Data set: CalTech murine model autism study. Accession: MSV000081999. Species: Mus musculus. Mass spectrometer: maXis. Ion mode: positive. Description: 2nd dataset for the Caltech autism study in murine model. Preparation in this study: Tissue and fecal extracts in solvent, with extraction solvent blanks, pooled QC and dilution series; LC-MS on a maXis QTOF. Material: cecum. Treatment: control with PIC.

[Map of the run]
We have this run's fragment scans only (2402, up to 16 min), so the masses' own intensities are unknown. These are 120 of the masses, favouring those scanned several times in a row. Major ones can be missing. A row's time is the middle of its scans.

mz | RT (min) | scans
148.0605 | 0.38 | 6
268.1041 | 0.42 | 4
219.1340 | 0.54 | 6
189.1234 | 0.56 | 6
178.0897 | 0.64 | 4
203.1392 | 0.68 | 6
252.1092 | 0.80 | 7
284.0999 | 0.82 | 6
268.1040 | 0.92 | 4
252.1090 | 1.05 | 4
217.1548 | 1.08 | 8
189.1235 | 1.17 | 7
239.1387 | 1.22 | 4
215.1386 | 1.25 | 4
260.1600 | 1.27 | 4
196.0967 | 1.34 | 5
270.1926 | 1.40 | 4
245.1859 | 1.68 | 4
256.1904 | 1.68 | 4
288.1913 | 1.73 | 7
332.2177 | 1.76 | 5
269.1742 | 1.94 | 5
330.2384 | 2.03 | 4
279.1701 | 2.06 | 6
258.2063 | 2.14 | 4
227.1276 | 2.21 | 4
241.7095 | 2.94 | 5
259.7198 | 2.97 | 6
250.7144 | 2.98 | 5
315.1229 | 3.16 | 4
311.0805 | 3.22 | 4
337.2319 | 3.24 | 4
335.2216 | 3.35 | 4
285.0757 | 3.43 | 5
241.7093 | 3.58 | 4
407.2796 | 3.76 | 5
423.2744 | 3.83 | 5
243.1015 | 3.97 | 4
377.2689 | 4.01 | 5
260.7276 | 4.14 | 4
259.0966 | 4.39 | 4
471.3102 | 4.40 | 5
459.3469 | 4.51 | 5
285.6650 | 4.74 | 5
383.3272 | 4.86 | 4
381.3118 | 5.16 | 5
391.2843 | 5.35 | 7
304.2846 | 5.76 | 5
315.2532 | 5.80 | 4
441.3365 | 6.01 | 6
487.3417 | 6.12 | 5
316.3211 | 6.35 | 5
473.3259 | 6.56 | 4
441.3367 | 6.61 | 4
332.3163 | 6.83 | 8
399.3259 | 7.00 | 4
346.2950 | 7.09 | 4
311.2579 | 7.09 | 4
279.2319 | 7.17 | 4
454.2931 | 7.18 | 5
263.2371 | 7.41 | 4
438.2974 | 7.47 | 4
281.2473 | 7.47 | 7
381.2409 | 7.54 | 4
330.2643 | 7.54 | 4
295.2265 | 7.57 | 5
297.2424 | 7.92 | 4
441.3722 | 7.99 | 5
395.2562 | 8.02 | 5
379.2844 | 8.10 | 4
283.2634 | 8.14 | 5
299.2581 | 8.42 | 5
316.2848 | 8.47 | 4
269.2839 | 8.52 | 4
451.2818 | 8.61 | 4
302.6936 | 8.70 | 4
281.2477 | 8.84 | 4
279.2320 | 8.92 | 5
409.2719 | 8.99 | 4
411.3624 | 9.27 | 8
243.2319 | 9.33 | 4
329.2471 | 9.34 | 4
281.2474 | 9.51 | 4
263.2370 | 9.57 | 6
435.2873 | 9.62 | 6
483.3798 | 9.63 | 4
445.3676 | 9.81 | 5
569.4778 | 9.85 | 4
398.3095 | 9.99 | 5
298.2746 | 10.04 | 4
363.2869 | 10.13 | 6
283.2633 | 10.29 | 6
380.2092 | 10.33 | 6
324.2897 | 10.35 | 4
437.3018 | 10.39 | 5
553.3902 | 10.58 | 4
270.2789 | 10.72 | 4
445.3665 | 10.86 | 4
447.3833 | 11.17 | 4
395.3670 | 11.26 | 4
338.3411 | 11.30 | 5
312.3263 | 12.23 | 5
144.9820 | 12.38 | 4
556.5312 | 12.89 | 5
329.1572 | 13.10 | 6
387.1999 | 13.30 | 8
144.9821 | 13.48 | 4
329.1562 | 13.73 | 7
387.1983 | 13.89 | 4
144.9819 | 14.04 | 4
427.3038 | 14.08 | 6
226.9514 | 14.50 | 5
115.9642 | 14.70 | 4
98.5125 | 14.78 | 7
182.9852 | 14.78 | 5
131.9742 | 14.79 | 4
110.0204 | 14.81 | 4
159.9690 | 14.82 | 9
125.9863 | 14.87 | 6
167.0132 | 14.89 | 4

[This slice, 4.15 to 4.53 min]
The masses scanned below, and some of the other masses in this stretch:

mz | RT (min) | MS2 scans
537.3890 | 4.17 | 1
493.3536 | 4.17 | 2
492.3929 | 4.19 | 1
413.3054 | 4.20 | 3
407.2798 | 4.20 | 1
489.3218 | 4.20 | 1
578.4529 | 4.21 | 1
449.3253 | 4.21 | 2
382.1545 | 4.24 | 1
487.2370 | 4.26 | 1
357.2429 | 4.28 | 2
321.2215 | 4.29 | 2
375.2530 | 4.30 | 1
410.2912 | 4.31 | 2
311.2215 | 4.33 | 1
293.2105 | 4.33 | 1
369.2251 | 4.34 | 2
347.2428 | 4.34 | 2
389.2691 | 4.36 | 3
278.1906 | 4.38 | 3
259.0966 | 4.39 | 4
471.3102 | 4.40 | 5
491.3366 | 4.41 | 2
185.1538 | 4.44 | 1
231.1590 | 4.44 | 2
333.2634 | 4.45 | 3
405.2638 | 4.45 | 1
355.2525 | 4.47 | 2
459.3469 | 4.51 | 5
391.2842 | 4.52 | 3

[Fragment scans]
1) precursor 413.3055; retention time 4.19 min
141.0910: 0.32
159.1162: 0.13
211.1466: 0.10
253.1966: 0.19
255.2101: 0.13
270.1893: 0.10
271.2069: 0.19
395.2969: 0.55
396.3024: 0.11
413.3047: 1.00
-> Ion formula C27H41O3+; adduct and structure open. Estimated probability 0.98. Likely class: Steroids and steroid derivatives.
Peak assignments:
  141.0910 C8H13O2+
  159.1162 C12H15+
  211.1466 C16H19+
  253.1966 C19H25+ (C8H16O3 lost)
  255.2101 C19H27+ (C8H14O3 lost)
  271.2069 C19H27O+ (C8H14O2 lost)
  395.2969 C27H39O2+ (H2O lost)
  413.3047 C27H41O3+ (precursor)

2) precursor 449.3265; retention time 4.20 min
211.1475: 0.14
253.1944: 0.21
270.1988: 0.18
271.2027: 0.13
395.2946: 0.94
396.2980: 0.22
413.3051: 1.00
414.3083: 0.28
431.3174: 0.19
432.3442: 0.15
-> Ion formula C27H45O5+; adduct and structure open. Estimated probability 0.99. Likely class: Steroids and steroid derivatives.
Peak assignments:
  211.1475 C16H19+
  395.2946 C27H39O2+ (3 H2O lost)
  413.3051 C27H41O3+ (2 H2O lost)
  431.3174 C27H43O4+ (H2O lost)
Ranked candidates for C27H46O6 [M+H-H2O]+:
  CC(CCCC(C)C1C(O)CC2C3C(O)CC4CC(O)CCC4(C)C3CC(O)C21C)C(=O)O, p=10%
  something else, p=90%

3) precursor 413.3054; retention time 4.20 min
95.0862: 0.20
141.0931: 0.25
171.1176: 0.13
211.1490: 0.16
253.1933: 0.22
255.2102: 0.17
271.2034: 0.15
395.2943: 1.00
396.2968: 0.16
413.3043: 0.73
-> Ion formula C27H41O3+; adduct and structure open. Estimated probability 0.99. Likely class: Steroids and steroid derivatives.
Peak assignments:
  95.0862 C7H11+
  171.1176 C13H15+
  211.1490 C16H19+
  253.1933 C19H25+ (C8H16O3 lost)
  255.2102 C19H27+ (C8H14O3 lost)
  271.2034 C19H27O+ (C8H14O2 lost)
  395.2943 C27H39O2+ (H2O lost)
  413.3043 C27H41O3+ (precursor)

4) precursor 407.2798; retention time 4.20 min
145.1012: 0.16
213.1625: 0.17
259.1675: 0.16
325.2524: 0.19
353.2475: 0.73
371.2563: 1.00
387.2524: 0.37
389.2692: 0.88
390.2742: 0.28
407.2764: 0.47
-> Ion formula C24H39O5+; adduct and structure open. Estimated probability 1.00. Likely class: Steroids and steroid derivatives.
Peak assignments:
  145.1012 C11H13+
  213.1625 C16H21+ (C8H18O5 lost)
  259.1675 C17H23O2+ (C7H16O3 lost)
  325.2524 C23H33O+
  353.2475 C24H33O2+ (3 H2O lost)
  371.2563 C24H35O3+ (2 H2O lost)
  389.2692 C24H37O4+ (H2O lost)
  407.2764 C24H39O5+ (precursor)

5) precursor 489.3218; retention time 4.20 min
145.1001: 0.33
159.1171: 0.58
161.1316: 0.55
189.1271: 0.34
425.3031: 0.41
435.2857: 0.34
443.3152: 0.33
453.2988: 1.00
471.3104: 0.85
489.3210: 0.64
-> Ion formula C29H45O6+; adduct and structure open. Estimated probability 1.00.
Peak assignments:
  145.1001 C11H13+
  159.1171 C12H15+
  161.1316 C12H17+
  189.1271 C13H17O+
  425.3031 C28H41O3+ (CH2O2 + H2O lost)
  435.2857 C29H39O3+ (3 H2O lost)
  443.3152 C28H43O4+ (CH2O2 lost)
  453.2988 C29H41O4+ (2 H2O lost)
  471.3104 C29H43O5+ (H2O lost)
  489.3210 C29H45O6+ (precursor)
Ranked candidates for C29H44O6 [M+H]+:
  CC1(C)CCC2(C(=O)O)CCC3=C(CCC4C3(C)CCC3C4(C)CC(O)C(O)C3(C)C(=O)O)C2C1, p=12%
  something else, p=88%

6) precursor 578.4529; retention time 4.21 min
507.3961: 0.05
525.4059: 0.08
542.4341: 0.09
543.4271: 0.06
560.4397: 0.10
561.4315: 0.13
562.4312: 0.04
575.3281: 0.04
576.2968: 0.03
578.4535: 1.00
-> Precursor loses H2O to 560.4397, 2 H2O to 542.4341. Tentative formulas, best first: C31H65NO6P+ 0.79. The first would be C31H64NO6P as [M+H]+. Under C31H65NO6P+: assigned product ions: 561.4315 C31H62O6P+, 560.4397 C31H63NO5P+, 542.4341 C31H61NO4P+, 525.4059 C31H58O4P+, 507.3961 C31H56O3P+.

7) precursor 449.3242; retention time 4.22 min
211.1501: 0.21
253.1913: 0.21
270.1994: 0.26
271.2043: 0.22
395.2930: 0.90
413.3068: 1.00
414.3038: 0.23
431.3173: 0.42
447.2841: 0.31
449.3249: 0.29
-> Ion formula C27H45O5+; adduct and structure open. Estimated probability 0.95. Likely class: Steroids and steroid derivatives.
Peak assignments:
  271.2043 C19H27O+ (C8H18O4 lost)
  395.2930 C27H39O2+ (3 H2O lost)
  413.3068 C27H41O3+ (2 H2O lost)
  431.3173 C27H43O4+ (H2O lost)
  449.3249 C27H45O5+ (precursor)

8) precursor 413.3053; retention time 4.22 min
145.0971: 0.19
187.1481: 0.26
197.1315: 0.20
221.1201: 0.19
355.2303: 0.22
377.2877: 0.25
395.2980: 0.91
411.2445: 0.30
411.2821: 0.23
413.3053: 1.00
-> Not annotated.

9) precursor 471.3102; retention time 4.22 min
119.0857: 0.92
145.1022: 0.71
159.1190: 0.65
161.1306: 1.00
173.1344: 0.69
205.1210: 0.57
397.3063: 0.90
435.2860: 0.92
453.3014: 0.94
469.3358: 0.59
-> Precursor loses H2O to 453.3014. Small ions: 145.1022 C11H13+, 119.0857 C9H11+.

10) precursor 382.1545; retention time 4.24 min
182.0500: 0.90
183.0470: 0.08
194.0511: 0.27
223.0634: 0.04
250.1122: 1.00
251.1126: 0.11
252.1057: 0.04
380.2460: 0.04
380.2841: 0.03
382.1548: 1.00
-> [M+H]+ of C16H23N5O4S, probably CSc1nc(NCC=C(C)C)c2ncn(C3OC(CO)C(O)C3O)c2n1. Estimated probability 0.75. Likely class: Purine nucleosides.
Peak assignments:
  182.0500 C6H8N5S+
  183.0470 C9H11O2S+ (C7H13N5O2 lost)
  250.1122 C11H16N5S+ (*n1cnc2c(NCC=C(C)C)nc(SC)nc21)
  252.1057 C13H18NO2S+ (C3H6N4O2 lost)
  382.1548 C16H24N5O4S+ (precursor)
Ranked candidates for C16H23N5O4S [M+H]+:
  CSc1nc(NCC=C(C)C)c2ncn(C3OC(CO)C(O)C3O)c2n1, p=75%
  something else, p=25%

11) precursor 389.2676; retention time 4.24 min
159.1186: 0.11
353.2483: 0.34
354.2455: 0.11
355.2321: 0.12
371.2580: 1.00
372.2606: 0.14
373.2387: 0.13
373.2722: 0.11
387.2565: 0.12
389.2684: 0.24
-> Ion formula C24H37O4+; adduct and structure open. Estimated probability 0.99.
Peak assignments:
  353.2483 C24H33O2+ (2 H2O lost)
  371.2580 C24H35O3+ (H2O lost)
  373.2387 C23H33O4+ (CH4 lost)
  389.2684 C24H37O4+ (precursor)
Ranked candidates for C24H36O4 [M+H]+:
  3,12-Diketocholanic acid, CC(CCC(=O)O)C1CCC2C3CCC4CC(=O)CCC4(C)C3CC(=O)C12C, p=16%
  something else, p=84%

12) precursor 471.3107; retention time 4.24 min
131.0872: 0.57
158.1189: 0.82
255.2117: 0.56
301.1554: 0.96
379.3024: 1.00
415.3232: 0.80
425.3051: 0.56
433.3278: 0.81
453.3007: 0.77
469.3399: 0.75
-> Precursor loses H2O to 453.3007, CH2O2 to 425.3051.

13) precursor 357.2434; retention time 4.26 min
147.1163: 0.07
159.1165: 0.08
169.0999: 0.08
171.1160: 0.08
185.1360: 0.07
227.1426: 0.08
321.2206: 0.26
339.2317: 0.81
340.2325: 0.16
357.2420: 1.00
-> Tentative composition C23H33O3+. A better scan would help confirm this. Estimated probability 0.89.
Peak assignments:
  147.1163 C11H15+
  159.1165 C12H15+ (C11H18O3 lost)
  169.0999 C13H13+ (C10H20O3 lost)
  171.1160 C13H15+ (C10H18O3 lost)
  227.1426 C16H19O+ (C7H14O2 lost)
  321.2206 C23H29O+ (2 H2O lost)
  339.2317 C23H31O2+ (H2O lost)
  357.2420 C23H33O3+ (precursor)

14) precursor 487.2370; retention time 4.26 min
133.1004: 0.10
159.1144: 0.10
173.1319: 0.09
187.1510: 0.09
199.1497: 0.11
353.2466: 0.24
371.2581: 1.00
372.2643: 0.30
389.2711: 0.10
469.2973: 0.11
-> Tentative composition C24H39O8S+.

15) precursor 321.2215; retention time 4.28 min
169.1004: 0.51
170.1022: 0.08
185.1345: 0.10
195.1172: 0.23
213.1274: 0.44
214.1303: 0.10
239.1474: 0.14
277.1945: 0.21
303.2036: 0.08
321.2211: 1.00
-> Tentative composition C23H29O+. Possibly formed in the source. Estimated probability 0.68.
Peak assignments:
  169.1004 C13H13+ (C10H16O lost)
  195.1172 C15H15+ (C8H14O lost)
  213.1274 C15H17O+ (C8H12 lost)
  277.1945 C21H25+ (C2H4O lost)
  321.2211 C23H29O+ (precursor)

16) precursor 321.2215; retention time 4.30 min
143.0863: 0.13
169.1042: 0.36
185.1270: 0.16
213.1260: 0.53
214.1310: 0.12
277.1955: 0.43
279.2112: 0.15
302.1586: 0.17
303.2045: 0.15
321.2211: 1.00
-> Tentative composition C23H29O+. Possibly formed in the source.

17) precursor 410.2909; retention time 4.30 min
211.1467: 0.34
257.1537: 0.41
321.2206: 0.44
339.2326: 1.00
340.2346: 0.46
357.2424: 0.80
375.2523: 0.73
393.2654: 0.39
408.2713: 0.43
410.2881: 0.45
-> Ion formula C23H40NO5+; adduct and structure open. Estimated probability 0.97.
Peak assignments:
  211.1467 C16H19+
  321.2206 C23H29O+
  339.2326 C23H31O2+
  357.2424 C23H33O3+ (2 H2O + NH3 lost)
  375.2523 C23H35O4+ (H2O + NH3 lost)
  393.2654 C23H37O5+ (NH3 lost)
  410.2881 C23H40NO5+ (precursor)

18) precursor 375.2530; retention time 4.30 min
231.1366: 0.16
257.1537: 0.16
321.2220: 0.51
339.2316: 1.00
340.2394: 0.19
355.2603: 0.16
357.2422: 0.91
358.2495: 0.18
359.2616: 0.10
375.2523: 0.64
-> Ion formula C23H35O4+; adduct and structure open. Estimated probability 1.00.
Peak assignments:
  231.1366 C15H19O2+ (C8H16O2 lost)
  257.1537 C17H21O2+ (C6H14O2 lost)
  321.2220 C23H29O+ (3 H2O lost)
  339.2316 C23H31O2+ (2 H2O lost)
  357.2422 C23H33O3+ (H2O lost)
  375.2523 C23H35O4+ (precursor)

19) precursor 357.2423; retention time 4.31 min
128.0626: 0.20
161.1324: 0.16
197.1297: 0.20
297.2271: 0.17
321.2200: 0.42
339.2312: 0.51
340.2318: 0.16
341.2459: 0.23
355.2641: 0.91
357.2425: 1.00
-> Ion formula C23H33O3+; adduct and structure open.

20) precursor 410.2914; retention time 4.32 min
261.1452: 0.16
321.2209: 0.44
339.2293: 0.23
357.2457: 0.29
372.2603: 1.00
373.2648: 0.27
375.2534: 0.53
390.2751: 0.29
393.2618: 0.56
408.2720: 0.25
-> Tentative composition C23H40NO5+.

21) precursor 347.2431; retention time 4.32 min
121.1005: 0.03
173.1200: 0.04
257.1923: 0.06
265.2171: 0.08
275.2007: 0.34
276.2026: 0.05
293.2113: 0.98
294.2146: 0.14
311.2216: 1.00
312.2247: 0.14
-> C18H35O6+; most likely C18H34O6 as [M+H]+. No structure assigned. Estimated probability 0.94. Likely class: Fatty Acyls.
Peak assignments:
  265.2171 C17H29O2+
  275.2007 C18H27O2+
  293.2113 C18H29O3+ (3 H2O lost)
  311.2216 C18H31O4+ (2 H2O lost)

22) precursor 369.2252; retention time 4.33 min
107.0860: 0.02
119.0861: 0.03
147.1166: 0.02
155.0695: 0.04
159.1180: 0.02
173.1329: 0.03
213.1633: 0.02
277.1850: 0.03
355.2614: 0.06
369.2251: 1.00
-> Comes out with scan 21, and together they fit one molecule, C18H34O6, as [M+H]+ there and [M+Na]+ here. That would make the ion C18H34NaO6+.

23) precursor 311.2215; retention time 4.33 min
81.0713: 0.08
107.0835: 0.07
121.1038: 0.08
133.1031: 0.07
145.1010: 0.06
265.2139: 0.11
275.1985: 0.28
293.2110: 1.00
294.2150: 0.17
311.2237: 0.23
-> Elutes with scan 21, and together they fit one molecule, C18H34O6, as [M+H]+ there and [M+H-2H2O]+ here. That would make the ion C18H31O4+.
Peak assignments:
  145.1010 C11H13+
  265.2139 C17H29O2+ (CH2O2 lost)
  275.1985 C18H27O2+ (2 H2O lost)
  293.2110 C18H29O3+ (H2O lost)
  311.2237 C18H31O4+ (precursor)

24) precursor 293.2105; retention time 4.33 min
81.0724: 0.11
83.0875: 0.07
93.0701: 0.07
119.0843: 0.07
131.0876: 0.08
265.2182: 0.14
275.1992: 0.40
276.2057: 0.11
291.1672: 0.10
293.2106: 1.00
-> Ion formula C18H29O3+; adduct and structure open.

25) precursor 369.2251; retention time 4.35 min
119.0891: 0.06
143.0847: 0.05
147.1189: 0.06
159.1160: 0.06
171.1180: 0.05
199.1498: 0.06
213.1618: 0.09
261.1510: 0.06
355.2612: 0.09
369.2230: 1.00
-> Comes out with scan 21, and the two masses fit one molecule, C18H34O6, as [M+H]+ there and [M+Na]+ here. So this ion is probably C18H34NaO6+.

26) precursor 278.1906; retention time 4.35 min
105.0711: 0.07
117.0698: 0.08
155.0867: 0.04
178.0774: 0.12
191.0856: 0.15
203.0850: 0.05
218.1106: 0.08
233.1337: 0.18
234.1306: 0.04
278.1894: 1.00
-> Ion formula C20H24N+; adduct and structure open. Estimated probability 1.00. Likely class: Dibenzocycloheptenes.
Peak assignments:
  105.0711 C8H9+ (C12H15N lost)
  117.0698 C9H9+ (C11H15N lost)
  155.0867 C12H11+ (C8H13N lost)
  191.0856 C15H11+ (C5H13N lost)
  233.1337 C18H17+ (C2H7N lost)
  278.1894 C20H24N+ (precursor)

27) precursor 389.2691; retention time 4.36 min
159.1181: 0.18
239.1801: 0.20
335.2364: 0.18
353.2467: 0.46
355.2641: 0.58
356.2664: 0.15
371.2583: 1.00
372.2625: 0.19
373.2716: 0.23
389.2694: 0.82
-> Ion formula C24H37O4+; adduct and structure open. Estimated probability 1.00. Likely class: Steroids and steroid derivatives.
Peak assignments:
  159.1181 C12H15+
  239.1801 C18H23+ (C6H14O4 lost)
  335.2364 C24H31O+ (3 H2O lost)
  353.2467 C24H33O2+ (2 H2O lost)
  371.2583 C24H35O3+ (H2O lost)
  389.2694 C24H37O4+ (precursor)

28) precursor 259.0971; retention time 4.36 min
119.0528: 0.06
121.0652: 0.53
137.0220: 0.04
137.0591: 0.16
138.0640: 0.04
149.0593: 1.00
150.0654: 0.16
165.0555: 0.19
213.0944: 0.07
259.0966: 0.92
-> C15H14O4, seen as [M+H]+; assigned to O-Desmethylangolensin, CC(C(=O)c1ccc(O)cc1O)c1ccc(O)cc1. Estimated probability 0.94. Likely class: Stilbenes.
Peak assignments:
  121.0652 C8H9O+ (*C(C)c1ccc(O)cc1)
  137.0220 C7H5O3+ (*C(=O)c1ccc(O)cc1O)
  137.0591 C8H9O2+ (C7H6O2 lost)
  149.0593 C9H9O2+ (*C(=O)C(C)c1ccc(O)cc1)
  165.0555 C9H9O3+ (*C(C)C(=O)c1ccc(O)cc1O)
  259.0966 C15H15O4+ (precursor)
Ranked candidates for C15H14O4 [M+H]+:
  O-Desmethylangolensin, CC(C(=O)c1ccc(O)cc1O)c1ccc(O)cc1, p=94%
  something else, p=6%

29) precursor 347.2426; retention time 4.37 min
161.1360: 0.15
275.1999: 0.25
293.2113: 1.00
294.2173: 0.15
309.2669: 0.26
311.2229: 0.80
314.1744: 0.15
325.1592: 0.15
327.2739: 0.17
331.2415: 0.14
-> C18H35O6+; most likely C18H34O6 as [M+H]+. No structure assigned. Estimated probability 0.83. Likely class: Fatty Acyls.
Peak assignments:
  275.1999 C18H27O2+
  293.2113 C18H29O3+ (3 H2O lost)
  311.2229 C18H31O4+ (2 H2O lost)
Ranked candidates for C18H34O6 [M+H]+:
  Phloionic acid, O=C(O)CCCCCCCC(O)C(O)CCCCCCCC(=O)O, p=38%
  something else, p=62%

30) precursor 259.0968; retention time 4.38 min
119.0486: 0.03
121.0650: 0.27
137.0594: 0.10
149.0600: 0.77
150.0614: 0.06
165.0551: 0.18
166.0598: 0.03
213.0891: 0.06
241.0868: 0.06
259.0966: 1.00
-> C15H14O4, seen as [M+H]+; assigned to O-Desmethylangolensin, CC(C(=O)c1ccc(O)cc1O)c1ccc(O)cc1. Estimated probability 0.95. Likely class: Stilbenes.
Peak assignments:
  119.0486 C8H7O+ (C7H8O3 lost)
  121.0650 C8H9O+ (*C(C)c1ccc(O)cc1)
  137.0594 C8H9O2+ (C7H6O2 lost)
  149.0600 C9H9O2+ (*C(=O)C(C)c1ccc(O)cc1)
  165.0551 C9H9O3+ (*C(C)C(=O)c1ccc(O)cc1O)
  241.0868 C15H13O3+ (H2O lost)
  259.0966 C15H15O4+ (precursor)
Ranked candidates for C15H14O4 [M+H]+:
  O-Desmethylangolensin, CC(C(=O)c1ccc(O)cc1O)c1ccc(O)cc1, p=95%
  something else, p=5%

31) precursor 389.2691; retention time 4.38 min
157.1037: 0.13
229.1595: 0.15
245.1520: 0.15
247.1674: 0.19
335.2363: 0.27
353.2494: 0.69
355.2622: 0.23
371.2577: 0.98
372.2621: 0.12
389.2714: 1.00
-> Ion formula C24H37O4+; adduct and structure open. Estimated probability 1.00. Likely class: Steroids and steroid derivatives.
Peak assignments:
  229.1595 C16H21O+ (C8H16O3 lost)
  245.1520 C16H21O2+ (C8H16O2 lost)
  247.1674 C16H23O2+ (C8H14O2 lost)
  335.2363 C24H31O+ (3 H2O lost)
  353.2494 C24H33O2+ (2 H2O lost)
  371.2577 C24H35O3+ (H2O lost)
  389.2714 C24H37O4+ (precursor)
Ranked candidates:
  3-Dehydrocholic acid, CC(CCC(=O)O)C1CCC2C3C(O)CC4CC(=O)CCC4(C)C3CC(O)C12C as [M+H-H2O]+, p=18%
  3,12-Diketocholanic acid, CC(CCC(=O)O)C1CCC2C3CCC4CC(=O)CCC4(C)C3CC(=O)C12C as [M+H]+, p=12%
  2b-Hydroxycholate, CC(CCC(=O)O)C1CCC2C3C(O)CC4CC(O)C(O)CC4(C)C3CC(O)C12C as [M+H-2H2O]+, p=6%
  CC(CCC(=O)O)C1CCC2C3CCC4CC(O)CC(=O)C4(C)C3CC(O)C12C as [M+H-H2O]+, p=4%
  something else, p=60%

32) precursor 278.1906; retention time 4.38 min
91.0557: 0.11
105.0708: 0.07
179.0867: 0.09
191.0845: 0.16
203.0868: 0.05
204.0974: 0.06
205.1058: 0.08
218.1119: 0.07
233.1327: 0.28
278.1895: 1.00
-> Ion formula C20H24N+; adduct and structure open. Estimated probability 1.00.
Peak assignments:
  105.0708 C8H9+ (C12H15N lost)
  179.0867 C14H11+ (C6H13N lost)
  191.0845 C15H11+ (C5H13N lost)
  233.1327 C18H17+ (C2H7N lost)
  278.1895 C20H24N+ (precursor)

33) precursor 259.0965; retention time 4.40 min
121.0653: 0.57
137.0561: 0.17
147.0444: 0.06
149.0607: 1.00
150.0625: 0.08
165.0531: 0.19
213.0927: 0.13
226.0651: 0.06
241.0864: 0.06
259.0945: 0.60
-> C15H14O4, seen as [M+H]+; assigned to O-Desmethylangolensin, CC(C(=O)c1ccc(O)cc1O)c1ccc(O)cc1. Estimated probability 0.93. Likely class: Stilbenes.
Peak assignments:
  121.0653 C8H9O+ (*C(C)c1ccc(O)cc1)
  147.0444 C9H7O2+ (C6H8O2 lost)
  149.0607 C9H9O2+ (*C(=O)C(C)c1ccc(O)cc1)
  213.0927 C14H13O2+ (CH2O2 lost)
  241.0864 C15H13O3+ (H2O lost)
  259.0945 C15H15O4+ (precursor)
Ranked candidates for C15H14O4 [M+H]+:
  O-Desmethylangolensin, CC(C(=O)c1ccc(O)cc1O)c1ccc(O)cc1, p=93%
  something else, p=7%

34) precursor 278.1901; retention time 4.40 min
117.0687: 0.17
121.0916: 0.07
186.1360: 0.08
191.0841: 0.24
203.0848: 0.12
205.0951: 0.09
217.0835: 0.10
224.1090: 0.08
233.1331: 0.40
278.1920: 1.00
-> Ion formula C20H24N+; adduct and structure open.

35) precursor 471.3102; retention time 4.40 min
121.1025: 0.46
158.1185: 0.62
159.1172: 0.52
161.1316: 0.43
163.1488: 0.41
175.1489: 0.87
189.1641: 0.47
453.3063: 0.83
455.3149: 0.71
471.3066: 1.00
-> Small ions: 163.1488 C12H19+, 159.1172 C12H15+, 158.1185 C8H16NO2+.

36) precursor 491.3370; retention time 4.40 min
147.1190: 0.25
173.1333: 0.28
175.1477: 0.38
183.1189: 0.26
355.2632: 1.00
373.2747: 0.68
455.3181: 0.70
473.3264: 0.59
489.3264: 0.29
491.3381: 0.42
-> C29H47O6+; most likely C29H46O6 as [M+H]+. No structure assigned. Estimated probability 0.70. Likely class: Steroids and steroid derivatives.
Peak assignments:
  173.1333 C13H17+
  175.1477 C13H19+
  355.2632 C24H35O2+ (C5H12O4 lost)
  373.2747 C24H37O3+ (C5H10O3 lost)
  455.3181 C29H43O4+ (2 H2O lost)
  473.3264 C29H45O5+ (H2O lost)
  491.3381 C29H47O6+ (precursor)

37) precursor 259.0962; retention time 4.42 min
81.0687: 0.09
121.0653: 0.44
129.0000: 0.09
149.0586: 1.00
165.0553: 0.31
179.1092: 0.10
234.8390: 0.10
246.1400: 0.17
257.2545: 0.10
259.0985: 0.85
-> C15H15O4+; most likely C15H14O4 as [M+H]+. No structure assigned. Estimated probability 0.84.
Peak assignments:
  81.0687 C6H9+ (C9H6O4 lost)
  121.0653 C8H9O+ (C7H6O3 lost)
  149.0586 C9H9O2+ (C6H6O2 lost)
  165.0553 C9H9O3+ (C6H6O lost)
  259.0985 C15H15O4+ (precursor)

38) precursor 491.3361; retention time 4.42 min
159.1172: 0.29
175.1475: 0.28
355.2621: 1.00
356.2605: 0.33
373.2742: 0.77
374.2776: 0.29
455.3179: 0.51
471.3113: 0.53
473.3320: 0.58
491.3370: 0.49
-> Tentative composition C29H47O6+. Estimated probability 0.83.
Peak assignments:
  159.1172 C12H15+
  175.1475 C13H19+
  355.2621 C24H35O2+ (C5H12O4 lost)
  373.2742 C24H37O3+ (C5H10O3 lost)
  455.3179 C29H43O4+ (2 H2O lost)
  491.3370 C29H47O6+ (precursor)

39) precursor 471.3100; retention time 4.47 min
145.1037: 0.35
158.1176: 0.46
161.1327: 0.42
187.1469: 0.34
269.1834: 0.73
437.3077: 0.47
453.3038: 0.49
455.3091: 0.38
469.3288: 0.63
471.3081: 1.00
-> Tentative composition C29H43O5+.

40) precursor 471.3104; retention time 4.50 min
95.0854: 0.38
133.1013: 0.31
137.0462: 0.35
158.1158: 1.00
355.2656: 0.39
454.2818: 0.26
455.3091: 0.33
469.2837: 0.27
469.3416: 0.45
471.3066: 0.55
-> Tentative composition C29H43O5+. A better scan would help confirm this.

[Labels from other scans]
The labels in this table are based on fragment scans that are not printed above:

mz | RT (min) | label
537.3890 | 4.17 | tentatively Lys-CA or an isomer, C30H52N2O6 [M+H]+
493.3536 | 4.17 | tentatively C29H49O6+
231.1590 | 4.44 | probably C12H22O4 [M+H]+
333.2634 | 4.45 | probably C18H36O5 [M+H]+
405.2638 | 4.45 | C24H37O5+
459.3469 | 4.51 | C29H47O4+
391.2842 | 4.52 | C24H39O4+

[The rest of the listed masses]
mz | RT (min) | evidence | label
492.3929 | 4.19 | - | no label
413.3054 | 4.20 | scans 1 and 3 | C27H41O3+
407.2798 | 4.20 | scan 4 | C24H39O5+
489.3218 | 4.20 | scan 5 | C29H45O6+
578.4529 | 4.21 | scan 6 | no label
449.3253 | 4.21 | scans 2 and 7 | C27H45O5+
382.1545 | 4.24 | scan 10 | likely CSc1nc(NCC=C(C)C)c2ncn(C3OC(CO)C(O)C3O)c2n1, C16H23N5O4S [M+H]+
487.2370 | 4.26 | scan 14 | tentatively C24H39O8S+
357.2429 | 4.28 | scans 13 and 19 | tentatively C23H33O3+
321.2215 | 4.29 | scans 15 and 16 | tentatively C23H29O+
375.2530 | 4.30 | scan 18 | C23H35O4+
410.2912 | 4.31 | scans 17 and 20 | C23H40NO5+
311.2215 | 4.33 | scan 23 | probably C18H30O4 [M+H]+
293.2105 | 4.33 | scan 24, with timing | probably [M+H-H2O]+ of the molecule that gives 311.2215 (C18H30O4)
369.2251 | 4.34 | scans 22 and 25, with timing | probably [M+Na]+ of the molecule that gives 347.2428 (C18H34O6)
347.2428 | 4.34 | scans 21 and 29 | probably C18H34O6 [M+H]+
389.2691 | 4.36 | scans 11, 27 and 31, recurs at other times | C24H37O4+ (perhaps background, or a peak's tail)
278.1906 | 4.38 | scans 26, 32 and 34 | C20H24N+
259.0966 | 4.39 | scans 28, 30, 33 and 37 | O-Desmethylangolensin, C15H14O4 [M+H]+
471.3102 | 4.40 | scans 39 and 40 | tentatively C29H43O5+
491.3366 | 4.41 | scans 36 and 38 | probably C29H46O6 [M+H]+
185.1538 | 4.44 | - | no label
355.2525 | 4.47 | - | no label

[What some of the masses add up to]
- At 4.33 min, 2 masses probably come from one molecule, C18H30O4: 311.2215 [M+H]+ and 293.2105 [M+H-H2O]+.
- At 4.34 min, 2 masses probably come from one molecule, C18H34O6: 347.2428 [M+H]+ and 369.2251 [M+Na]+.